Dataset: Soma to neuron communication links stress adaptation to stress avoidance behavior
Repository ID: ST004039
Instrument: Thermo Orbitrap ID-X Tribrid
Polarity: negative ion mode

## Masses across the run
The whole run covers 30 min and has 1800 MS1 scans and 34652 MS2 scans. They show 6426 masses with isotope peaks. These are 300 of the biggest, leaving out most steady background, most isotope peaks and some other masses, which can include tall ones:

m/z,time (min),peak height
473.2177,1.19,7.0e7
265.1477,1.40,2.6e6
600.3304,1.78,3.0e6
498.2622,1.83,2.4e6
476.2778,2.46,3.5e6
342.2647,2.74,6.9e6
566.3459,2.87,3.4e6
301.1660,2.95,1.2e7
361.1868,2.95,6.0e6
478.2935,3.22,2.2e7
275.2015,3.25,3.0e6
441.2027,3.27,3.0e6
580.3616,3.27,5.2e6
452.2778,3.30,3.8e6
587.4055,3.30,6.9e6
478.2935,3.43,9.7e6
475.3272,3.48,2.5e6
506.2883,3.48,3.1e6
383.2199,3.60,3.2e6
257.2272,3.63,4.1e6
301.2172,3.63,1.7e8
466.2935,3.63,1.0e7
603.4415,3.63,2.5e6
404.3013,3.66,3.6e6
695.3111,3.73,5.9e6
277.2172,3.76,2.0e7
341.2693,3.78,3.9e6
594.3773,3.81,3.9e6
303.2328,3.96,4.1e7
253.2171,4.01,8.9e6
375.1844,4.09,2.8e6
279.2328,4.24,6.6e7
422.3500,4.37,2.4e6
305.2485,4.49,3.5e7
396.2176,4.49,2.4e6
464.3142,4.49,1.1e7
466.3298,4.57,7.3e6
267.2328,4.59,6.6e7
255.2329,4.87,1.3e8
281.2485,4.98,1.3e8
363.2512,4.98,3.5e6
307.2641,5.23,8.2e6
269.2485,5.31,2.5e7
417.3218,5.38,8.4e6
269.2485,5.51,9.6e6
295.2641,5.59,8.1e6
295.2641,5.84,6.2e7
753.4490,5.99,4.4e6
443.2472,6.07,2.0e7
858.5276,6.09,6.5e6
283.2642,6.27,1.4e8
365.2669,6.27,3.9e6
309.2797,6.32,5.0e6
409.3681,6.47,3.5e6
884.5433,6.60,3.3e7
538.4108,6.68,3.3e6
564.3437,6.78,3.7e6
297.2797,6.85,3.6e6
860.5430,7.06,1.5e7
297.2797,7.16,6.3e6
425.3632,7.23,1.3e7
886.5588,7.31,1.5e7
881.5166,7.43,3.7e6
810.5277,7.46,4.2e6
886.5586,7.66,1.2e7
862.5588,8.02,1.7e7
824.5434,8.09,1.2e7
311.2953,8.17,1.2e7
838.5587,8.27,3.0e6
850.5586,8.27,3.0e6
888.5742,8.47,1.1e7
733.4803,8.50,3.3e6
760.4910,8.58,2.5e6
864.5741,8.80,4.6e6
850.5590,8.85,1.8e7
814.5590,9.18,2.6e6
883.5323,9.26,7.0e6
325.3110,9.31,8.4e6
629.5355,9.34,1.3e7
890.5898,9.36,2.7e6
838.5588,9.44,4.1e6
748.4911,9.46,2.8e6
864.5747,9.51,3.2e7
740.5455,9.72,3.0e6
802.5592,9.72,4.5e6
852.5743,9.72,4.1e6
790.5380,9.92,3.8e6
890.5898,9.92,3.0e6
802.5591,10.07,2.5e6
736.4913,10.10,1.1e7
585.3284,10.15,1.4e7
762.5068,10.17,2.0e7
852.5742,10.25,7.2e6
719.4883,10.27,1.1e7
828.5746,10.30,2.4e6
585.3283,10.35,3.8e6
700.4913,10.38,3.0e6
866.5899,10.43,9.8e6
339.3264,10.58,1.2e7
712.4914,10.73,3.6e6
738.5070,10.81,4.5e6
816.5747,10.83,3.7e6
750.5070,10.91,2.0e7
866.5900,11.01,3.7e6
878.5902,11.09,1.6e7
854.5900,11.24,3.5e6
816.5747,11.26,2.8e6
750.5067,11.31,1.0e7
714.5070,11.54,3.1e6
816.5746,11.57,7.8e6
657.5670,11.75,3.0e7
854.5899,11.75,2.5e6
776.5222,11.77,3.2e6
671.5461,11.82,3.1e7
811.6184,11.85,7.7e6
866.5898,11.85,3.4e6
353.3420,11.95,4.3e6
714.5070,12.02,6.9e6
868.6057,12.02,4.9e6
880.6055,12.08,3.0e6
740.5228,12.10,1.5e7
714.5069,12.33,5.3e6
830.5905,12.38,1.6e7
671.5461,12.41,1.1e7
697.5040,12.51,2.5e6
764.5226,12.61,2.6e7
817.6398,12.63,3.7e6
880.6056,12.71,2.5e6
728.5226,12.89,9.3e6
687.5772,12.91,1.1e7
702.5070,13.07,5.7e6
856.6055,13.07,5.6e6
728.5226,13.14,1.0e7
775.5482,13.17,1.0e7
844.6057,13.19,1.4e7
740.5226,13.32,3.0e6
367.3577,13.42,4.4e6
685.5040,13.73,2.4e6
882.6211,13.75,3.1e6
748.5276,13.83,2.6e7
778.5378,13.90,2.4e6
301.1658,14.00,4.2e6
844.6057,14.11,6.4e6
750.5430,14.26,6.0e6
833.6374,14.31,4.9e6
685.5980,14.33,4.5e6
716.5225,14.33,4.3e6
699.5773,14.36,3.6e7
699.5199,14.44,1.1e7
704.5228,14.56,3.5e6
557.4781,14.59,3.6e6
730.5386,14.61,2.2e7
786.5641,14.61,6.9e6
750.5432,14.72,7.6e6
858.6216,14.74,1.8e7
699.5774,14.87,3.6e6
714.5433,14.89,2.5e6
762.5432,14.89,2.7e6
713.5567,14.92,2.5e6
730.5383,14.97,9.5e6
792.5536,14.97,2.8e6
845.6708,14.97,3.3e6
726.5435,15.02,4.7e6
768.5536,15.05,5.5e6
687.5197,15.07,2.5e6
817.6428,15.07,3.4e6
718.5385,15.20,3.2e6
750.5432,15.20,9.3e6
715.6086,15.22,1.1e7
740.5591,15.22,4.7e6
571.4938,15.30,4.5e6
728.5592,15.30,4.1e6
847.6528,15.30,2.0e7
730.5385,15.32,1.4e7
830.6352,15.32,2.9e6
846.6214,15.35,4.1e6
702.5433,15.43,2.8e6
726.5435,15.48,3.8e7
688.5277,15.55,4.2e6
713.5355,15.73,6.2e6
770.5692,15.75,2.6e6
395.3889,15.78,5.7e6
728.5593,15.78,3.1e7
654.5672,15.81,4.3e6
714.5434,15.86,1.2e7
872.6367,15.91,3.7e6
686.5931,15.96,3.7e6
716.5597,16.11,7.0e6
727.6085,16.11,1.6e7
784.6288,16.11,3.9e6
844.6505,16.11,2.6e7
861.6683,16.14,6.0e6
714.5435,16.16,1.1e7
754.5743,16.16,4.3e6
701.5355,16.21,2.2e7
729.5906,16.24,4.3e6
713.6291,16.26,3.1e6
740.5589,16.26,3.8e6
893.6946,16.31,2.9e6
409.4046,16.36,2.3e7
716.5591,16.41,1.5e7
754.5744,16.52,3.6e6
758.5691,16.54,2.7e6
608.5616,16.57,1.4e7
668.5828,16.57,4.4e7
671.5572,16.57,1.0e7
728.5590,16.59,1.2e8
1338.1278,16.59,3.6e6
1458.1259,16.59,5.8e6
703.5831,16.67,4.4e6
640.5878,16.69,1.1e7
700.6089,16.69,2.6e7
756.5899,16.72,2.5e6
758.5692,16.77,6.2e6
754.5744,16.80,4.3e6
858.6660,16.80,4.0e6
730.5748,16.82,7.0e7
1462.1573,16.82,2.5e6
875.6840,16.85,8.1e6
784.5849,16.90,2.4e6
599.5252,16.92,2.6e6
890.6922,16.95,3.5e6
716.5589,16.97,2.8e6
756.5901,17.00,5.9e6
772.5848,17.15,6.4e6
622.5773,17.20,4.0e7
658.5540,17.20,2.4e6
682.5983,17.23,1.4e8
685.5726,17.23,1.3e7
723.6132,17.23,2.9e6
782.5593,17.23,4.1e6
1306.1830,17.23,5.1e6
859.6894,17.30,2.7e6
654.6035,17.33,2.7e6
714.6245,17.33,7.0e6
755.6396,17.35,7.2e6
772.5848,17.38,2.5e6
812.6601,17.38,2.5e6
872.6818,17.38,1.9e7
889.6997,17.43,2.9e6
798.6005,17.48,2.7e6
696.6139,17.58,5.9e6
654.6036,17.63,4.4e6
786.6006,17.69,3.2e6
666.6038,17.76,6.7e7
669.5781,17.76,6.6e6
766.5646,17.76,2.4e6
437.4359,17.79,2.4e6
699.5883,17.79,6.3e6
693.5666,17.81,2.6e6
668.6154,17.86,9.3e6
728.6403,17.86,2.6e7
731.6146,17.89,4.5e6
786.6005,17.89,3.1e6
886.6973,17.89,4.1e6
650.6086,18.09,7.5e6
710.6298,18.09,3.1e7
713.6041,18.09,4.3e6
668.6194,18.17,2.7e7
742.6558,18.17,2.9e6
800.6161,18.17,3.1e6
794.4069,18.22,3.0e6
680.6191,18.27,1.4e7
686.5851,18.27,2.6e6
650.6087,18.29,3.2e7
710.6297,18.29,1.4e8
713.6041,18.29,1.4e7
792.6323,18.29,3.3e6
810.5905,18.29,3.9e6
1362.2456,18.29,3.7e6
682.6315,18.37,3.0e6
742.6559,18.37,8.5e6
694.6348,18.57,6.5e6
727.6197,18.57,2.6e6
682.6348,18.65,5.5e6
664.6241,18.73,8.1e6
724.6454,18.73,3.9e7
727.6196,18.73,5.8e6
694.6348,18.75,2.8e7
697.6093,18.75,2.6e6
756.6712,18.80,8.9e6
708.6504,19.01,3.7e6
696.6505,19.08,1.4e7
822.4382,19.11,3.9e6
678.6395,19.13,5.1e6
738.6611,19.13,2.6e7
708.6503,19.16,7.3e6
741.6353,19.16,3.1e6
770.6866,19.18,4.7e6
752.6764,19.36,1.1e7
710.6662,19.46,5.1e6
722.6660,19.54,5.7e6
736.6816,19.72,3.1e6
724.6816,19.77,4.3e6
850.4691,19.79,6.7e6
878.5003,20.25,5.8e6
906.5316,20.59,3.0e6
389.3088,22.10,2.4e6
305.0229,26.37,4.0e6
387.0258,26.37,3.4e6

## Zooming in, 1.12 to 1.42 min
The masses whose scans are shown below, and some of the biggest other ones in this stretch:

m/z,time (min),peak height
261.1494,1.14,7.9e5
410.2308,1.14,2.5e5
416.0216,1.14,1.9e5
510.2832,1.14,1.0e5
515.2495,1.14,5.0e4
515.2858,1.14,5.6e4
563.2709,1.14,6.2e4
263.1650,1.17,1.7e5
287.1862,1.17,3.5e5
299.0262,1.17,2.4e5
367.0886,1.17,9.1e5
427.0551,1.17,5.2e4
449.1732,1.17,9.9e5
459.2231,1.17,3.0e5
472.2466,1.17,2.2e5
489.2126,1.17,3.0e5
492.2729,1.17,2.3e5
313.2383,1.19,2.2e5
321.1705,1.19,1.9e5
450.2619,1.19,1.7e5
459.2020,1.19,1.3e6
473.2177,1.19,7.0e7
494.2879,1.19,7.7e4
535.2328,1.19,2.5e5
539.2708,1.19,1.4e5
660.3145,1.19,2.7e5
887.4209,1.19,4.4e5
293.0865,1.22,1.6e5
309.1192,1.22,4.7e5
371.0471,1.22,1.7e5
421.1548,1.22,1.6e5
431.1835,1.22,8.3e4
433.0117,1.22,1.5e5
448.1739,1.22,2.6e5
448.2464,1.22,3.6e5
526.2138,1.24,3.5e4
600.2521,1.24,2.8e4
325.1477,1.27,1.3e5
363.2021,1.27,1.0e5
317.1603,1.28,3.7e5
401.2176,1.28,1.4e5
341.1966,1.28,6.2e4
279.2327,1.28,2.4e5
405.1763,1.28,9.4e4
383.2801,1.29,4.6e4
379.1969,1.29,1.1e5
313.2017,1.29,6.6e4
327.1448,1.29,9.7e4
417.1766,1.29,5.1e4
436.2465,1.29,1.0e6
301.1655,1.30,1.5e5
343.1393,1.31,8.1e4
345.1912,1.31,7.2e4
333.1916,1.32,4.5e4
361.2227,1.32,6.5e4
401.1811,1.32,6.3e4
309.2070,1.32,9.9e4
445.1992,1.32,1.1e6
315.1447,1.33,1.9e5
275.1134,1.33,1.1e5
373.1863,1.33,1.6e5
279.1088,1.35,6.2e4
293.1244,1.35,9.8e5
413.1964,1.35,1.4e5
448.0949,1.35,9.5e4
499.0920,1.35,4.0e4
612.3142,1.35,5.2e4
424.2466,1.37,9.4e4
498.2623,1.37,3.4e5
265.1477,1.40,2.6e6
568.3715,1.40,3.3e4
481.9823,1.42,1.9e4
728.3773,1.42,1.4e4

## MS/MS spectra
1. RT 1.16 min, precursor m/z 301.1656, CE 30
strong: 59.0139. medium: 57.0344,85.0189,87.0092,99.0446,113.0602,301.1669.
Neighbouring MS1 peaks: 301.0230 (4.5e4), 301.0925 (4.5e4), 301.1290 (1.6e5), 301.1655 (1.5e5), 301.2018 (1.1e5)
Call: The ion is C15H25O6-.
Annotated peaks:
  m/z 57.0344 C3H5O-
  m/z 59.0139 C2H3O2-
  m/z 87.0092 C3H3O3-
  m/z 99.0446 C5H7O2-
  m/z 113.0602 C6H9O2-
  m/z 301.1669 C15H25O6- (precursor)

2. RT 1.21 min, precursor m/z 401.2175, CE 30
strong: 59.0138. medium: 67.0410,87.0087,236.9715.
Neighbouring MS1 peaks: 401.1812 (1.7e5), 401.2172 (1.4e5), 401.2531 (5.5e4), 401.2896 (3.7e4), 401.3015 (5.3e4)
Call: The ion is C20H33O8-.
Annotated peaks:
  m/z 59.0138 C2H3O2-
  m/z 87.0087 C3H3O3-

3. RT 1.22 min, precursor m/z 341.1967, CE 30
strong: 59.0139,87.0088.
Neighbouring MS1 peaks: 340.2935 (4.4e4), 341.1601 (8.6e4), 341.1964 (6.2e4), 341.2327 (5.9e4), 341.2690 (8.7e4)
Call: The ion is C18H29O6-.
Annotated peaks:
  m/z 59.0139 C2H3O2-
  m/z 87.0088 C3H3O3-

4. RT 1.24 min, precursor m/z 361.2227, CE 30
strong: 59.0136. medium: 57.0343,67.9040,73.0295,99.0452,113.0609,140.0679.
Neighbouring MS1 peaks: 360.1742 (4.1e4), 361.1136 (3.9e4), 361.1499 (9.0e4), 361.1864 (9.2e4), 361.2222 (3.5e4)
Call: The ion is C18H33O7-.
Annotated peaks:
  m/z 57.0343 C3H5O-
  m/z 59.0136 C2H3O2-
  m/z 73.0295 C3H5O2-
  m/z 99.0452 C5H7O2-
  m/z 113.0609 C6H9O2-

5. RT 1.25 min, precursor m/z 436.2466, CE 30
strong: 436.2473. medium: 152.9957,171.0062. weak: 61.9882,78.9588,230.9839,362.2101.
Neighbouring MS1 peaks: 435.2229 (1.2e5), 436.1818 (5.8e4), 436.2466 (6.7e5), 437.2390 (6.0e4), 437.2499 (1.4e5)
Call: Ion formula probably C20H39NO7P-.
Annotated peaks:
  m/z 78.9588 O3P-
  m/z 152.9957 C3H6O5P-
  m/z 171.0062 C3H8O6P-
  m/z 362.2101 C17H33NO5P- (C3H6O2 lost)
  m/z 436.2473 C20H39NO7P- (precursor)

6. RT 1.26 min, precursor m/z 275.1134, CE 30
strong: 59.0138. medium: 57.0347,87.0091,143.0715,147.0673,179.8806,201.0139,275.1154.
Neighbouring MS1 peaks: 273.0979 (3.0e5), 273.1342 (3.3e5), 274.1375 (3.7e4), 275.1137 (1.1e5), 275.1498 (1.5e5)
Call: Ion formula probably C12H19O7-. The spectrum may be mixed.
Annotated peaks:
  m/z 57.0347 C3H5O-
  m/z 59.0138 C2H3O2-
  m/z 87.0091 C3H3O3-
  m/z 143.0715 C7H11O3-
  m/z 275.1154 C12H19O7- (precursor)

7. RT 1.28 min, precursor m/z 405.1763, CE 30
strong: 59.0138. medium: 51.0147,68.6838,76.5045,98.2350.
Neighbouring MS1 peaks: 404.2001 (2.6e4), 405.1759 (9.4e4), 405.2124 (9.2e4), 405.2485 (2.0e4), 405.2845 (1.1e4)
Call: The ion is C18H29O10-. This scan alone may not settle the call. The spectrum may be mixed.
Annotated peaks:
  m/z 59.0138 C2H3O2-

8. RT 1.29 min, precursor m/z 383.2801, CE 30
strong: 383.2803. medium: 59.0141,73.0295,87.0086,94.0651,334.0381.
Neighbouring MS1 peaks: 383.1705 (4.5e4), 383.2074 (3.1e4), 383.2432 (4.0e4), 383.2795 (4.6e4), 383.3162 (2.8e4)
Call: Ion formula probably C22H39O5-. The spectrum may be mixed.
Annotated peaks:
  m/z 59.0141 C2H3O2-
  m/z 73.0295 C3H5O2-
  m/z 87.0086 C3H3O3-
  m/z 383.2803 C22H39O5- (precursor)

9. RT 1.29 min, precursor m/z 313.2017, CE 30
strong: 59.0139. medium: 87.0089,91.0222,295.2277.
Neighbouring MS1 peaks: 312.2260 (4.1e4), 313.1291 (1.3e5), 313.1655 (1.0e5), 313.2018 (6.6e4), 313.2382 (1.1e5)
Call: Ion formula probably C17H29O5-. The spectrum may be mixed.
Annotated peaks:
  m/z 59.0139 C2H3O2-
  m/z 87.0089 C3H3O3-

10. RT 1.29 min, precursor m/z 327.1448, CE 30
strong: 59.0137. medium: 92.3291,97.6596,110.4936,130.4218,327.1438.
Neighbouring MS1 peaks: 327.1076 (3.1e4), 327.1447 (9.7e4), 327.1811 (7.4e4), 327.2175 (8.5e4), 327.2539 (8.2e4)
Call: The ion is C16H23O7-. This scan alone may not settle the call. The spectrum may be mixed.

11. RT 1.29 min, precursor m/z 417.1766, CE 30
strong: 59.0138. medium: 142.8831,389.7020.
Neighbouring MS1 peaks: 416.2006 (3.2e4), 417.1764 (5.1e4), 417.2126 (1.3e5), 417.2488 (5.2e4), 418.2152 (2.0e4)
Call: The ion is C19H29O10-. This scan alone may not settle the call. The spectrum may be mixed.
Annotated peaks:
  m/z 59.0138 C2H3O2-

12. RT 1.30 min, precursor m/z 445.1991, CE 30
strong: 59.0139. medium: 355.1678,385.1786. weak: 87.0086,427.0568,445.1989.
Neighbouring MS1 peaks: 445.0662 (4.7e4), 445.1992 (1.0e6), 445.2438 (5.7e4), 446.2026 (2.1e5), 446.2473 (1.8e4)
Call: Ranked ion formulas (unconfirmed): C21H34O8P-, score 0.87. If right, neutral C21H35O8P, [M-H]-. If C21H34O8P-: assigned product ions: 385.1786 C19H30O6P-, 355.1678 C18H28O5P-, 59.0139 C2H3O2-. Losses from the precursor: C2H4O2 to 385.1786.

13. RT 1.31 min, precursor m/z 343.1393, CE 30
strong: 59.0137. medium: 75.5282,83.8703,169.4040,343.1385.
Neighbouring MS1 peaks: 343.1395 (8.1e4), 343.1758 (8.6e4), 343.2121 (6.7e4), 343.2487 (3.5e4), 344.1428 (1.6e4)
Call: The ion is C16H23O8-. This scan alone may not settle the call. The spectrum may be mixed.
Annotated peaks:
  m/z 59.0137 C2H3O2-
  m/z 343.1385 C16H23O8- (precursor)

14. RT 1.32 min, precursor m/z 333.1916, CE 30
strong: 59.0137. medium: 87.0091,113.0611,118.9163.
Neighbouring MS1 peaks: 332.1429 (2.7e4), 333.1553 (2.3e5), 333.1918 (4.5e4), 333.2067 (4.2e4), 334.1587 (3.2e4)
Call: Ion formula probably C16H29O7-. The spectrum may be mixed.
Annotated peaks:
  m/z 59.0137 C2H3O2-
  m/z 87.0091 C3H3O3-
  m/z 113.0611 C6H9O2-

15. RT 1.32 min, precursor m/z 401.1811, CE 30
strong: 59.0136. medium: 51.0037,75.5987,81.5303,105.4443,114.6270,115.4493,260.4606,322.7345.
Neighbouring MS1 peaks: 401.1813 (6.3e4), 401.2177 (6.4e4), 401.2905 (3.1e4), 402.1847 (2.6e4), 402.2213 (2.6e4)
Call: Ion formula probably C19H29O9-. Much of the strong signal is not assigned to this ion. The spectrum may be mixed.

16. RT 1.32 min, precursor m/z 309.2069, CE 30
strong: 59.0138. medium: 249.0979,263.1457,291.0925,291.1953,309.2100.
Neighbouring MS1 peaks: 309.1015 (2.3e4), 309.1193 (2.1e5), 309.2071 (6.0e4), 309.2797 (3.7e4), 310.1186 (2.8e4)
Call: Ion formula probably C18H29O4-. The spectrum may be mixed.
Annotated peaks:
  m/z 59.0138 C2H3O2-
  m/z 309.2100 C18H29O4- (precursor)

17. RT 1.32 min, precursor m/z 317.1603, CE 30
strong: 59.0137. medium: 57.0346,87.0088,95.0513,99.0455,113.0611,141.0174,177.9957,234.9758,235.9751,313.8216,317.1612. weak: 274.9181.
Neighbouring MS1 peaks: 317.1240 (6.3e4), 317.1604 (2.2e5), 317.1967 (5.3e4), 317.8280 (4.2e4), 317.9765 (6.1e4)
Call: Ion formula probably C15H25O7-. The spectrum may be mixed.
Annotated peaks:
  m/z 57.0346 C3H5O-
  m/z 59.0137 C2H3O2-
  m/z 87.0088 C3H3O3-
  m/z 99.0455 C5H7O2-
  m/z 113.0611 C6H9O2-
  m/z 317.1612 C15H25O7- (precursor)

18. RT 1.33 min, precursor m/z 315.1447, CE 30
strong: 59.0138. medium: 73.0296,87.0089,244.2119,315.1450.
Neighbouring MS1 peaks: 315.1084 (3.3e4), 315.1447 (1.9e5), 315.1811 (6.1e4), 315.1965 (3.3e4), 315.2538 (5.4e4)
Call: Ion formula probably C15H23O7-. The spectrum may be mixed.
Annotated peaks:
  m/z 59.0138 C2H3O2-
  m/z 73.0296 C3H5O2-
  m/z 87.0089 C3H3O3-
  m/z 315.1450 C15H23O7- (precursor)

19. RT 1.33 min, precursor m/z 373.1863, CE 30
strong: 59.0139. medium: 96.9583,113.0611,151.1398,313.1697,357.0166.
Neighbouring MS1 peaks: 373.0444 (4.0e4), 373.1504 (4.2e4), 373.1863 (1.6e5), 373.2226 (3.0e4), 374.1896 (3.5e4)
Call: Ion formula probably C18H29O8-. This scan alone may not settle the call.
Annotated peaks:
  m/z 59.0139 C2H3O2-
  m/z 113.0611 C6H9O2-

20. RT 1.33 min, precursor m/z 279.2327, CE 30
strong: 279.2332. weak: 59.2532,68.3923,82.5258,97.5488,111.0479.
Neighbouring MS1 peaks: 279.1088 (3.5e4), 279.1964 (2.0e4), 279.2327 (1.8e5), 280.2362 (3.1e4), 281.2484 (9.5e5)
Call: Ion formula probably C18H31O2-. Another ion of the same compound would help confirm this.

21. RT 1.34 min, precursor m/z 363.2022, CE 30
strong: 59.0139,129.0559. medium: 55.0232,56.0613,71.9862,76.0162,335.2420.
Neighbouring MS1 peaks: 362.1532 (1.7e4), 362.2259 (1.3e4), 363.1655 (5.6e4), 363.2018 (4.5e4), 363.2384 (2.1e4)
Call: The ion is C17H31O8-. This scan alone may not settle the call. The spectrum may be mixed.
Annotated peaks:
  m/z 59.0139 C2H3O2-
  m/z 129.0559 C6H9O3-

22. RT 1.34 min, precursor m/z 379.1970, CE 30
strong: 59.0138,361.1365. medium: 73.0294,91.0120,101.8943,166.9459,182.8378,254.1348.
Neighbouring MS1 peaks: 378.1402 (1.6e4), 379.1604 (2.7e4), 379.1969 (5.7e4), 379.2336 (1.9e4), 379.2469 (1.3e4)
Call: Ion formula probably C17H31O9-. Another ion of the same compound would help confirm this. Much of the strong signal is not assigned to this ion. The spectrum may be mixed.

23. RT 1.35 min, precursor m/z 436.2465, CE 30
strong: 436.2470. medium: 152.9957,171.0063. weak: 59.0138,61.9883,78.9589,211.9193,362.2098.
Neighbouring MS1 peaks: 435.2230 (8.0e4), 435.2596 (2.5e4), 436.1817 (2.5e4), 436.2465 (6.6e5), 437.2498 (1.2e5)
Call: Ion formula probably C20H39NO7P-.
Annotated peaks:
  m/z 59.0138 C2H3O2-
  m/z 78.9589 O3P-
  m/z 152.9957 C3H6O5P-
  m/z 171.0063 C3H8O6P-
  m/z 362.2098 C17H33NO5P- (C3H6O2 lost)
  m/z 436.2470 C20H39NO7P- (precursor)

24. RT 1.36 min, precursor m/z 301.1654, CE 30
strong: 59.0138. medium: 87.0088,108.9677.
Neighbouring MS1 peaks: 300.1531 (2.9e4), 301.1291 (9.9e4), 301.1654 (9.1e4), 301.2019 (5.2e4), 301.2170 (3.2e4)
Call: The ion is C15H25O6-.
Annotated peaks:
  m/z 59.0138 C2H3O2-
  m/z 87.0088 C3H3O3-

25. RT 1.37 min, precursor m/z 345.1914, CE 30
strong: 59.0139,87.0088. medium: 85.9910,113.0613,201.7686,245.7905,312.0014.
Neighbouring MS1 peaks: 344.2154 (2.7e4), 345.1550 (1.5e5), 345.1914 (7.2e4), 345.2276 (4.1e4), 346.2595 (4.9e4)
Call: The ion is C17H29O7-.
Annotated peaks:
  m/z 59.0139 C2H3O2-
  m/z 87.0088 C3H3O3-
  m/z 113.0613 C6H9O2-

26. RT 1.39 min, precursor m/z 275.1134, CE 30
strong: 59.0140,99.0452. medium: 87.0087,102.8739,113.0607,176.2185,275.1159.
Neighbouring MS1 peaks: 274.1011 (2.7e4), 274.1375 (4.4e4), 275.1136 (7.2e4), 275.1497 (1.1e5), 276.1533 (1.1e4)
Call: The ion is C12H19O7-.
Annotated peaks:
  m/z 59.0140 C2H3O2-
  m/z 87.0087 C3H3O3-
  m/z 99.0452 C5H7O2-
  m/z 113.0607 C6H9O2-
  m/z 275.1159 C12H19O7- (precursor)

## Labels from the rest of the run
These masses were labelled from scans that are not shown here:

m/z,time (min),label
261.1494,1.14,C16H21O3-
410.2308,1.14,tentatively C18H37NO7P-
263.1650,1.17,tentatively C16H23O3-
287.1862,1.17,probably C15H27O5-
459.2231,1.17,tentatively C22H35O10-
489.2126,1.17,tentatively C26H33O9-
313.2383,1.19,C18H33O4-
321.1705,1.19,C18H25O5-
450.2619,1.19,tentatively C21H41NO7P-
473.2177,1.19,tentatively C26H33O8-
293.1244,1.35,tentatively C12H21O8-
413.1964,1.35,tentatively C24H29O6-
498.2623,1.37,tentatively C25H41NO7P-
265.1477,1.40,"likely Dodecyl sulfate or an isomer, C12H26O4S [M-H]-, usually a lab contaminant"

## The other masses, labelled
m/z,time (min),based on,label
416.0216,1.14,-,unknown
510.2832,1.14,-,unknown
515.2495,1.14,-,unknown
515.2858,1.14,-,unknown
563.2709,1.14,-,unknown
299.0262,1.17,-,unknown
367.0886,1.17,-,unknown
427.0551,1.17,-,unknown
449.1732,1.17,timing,probably [M+Cl]- of the molecule that gives 473.2177 (tentatively C24H30O6)
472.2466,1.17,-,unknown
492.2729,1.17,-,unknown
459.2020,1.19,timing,probably [M+HCOO]- of the molecule that gives 473.2177 (tentatively C24H30O6)
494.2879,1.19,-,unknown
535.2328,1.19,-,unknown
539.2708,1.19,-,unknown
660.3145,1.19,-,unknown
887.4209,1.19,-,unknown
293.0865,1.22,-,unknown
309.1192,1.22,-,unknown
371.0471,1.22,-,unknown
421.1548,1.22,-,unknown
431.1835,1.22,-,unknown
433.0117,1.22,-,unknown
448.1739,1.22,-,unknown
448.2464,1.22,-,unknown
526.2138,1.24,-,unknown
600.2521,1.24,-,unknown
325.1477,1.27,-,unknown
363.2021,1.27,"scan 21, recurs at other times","probably C17H31O8- (the spectrum may be mixed) (perhaps background, or a peak's tail)"
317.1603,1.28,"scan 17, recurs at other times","tentatively C15H25O7- (the spectrum may be mixed) (perhaps background, or a peak's tail)"
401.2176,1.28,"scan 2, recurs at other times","C20H33O8- (perhaps background, or a peak's tail)"
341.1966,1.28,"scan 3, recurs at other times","C18H29O6- (perhaps background, or a peak's tail)"
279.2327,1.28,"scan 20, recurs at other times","tentatively C18H31O2- (perhaps background, or a peak's tail)"
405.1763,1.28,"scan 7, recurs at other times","probably C18H29O10- (the spectrum may be mixed) (perhaps background, or a peak's tail)"
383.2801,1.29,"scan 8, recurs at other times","tentatively C22H39O5- (the spectrum may be mixed) (perhaps background, or a peak's tail)"
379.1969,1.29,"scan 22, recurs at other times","tentatively C17H31O9- (the spectrum may be mixed) (perhaps background, or a peak's tail)"
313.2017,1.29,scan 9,tentatively C17H29O5- (the spectrum may be mixed)
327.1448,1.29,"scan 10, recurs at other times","probably C16H23O7- (the spectrum may be mixed) (perhaps background, or a peak's tail)"
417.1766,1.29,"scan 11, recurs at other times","probably C19H29O10- (the spectrum may be mixed) (perhaps background, or a peak's tail)"
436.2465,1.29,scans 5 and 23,tentatively C20H39NO7P-
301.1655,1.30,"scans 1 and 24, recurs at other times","C15H25O6- (perhaps background, or a peak's tail)"
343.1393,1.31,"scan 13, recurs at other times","probably C16H23O8- (the spectrum may be mixed) (perhaps background, or a peak's tail)"
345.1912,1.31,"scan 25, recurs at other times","C17H29O7- (perhaps background, or a peak's tail)"
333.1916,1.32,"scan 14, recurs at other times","tentatively C16H29O7- (the spectrum may be mixed) (perhaps background, or a peak's tail)"
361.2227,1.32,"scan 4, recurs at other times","C18H33O7- (perhaps background, or a peak's tail)"
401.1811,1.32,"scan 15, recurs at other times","tentatively C19H29O9- (the spectrum may be mixed) (perhaps background, or a peak's tail)"
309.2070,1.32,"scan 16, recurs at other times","tentatively C18H29O4- (the spectrum may be mixed) (perhaps background, or a peak's tail)"
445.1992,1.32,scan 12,unknown
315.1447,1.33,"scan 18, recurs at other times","tentatively C15H23O7- (the spectrum may be mixed) (perhaps background, or a peak's tail)"
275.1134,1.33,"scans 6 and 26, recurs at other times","tentatively C12H19O7- (the spectrum may be mixed) (perhaps background, or a peak's tail)"
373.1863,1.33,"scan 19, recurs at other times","tentatively C18H29O8- (perhaps background, or a peak's tail)"
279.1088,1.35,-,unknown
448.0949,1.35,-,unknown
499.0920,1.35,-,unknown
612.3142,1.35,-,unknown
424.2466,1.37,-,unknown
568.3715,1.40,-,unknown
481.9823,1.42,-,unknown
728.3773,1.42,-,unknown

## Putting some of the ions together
- At 1.19 min, 3 masses probably come from one molecule, C24H30O6: 473.2177 [M+CH3COO]-, 459.2020 [M+HCOO]- and 449.1732 [M+Cl]-.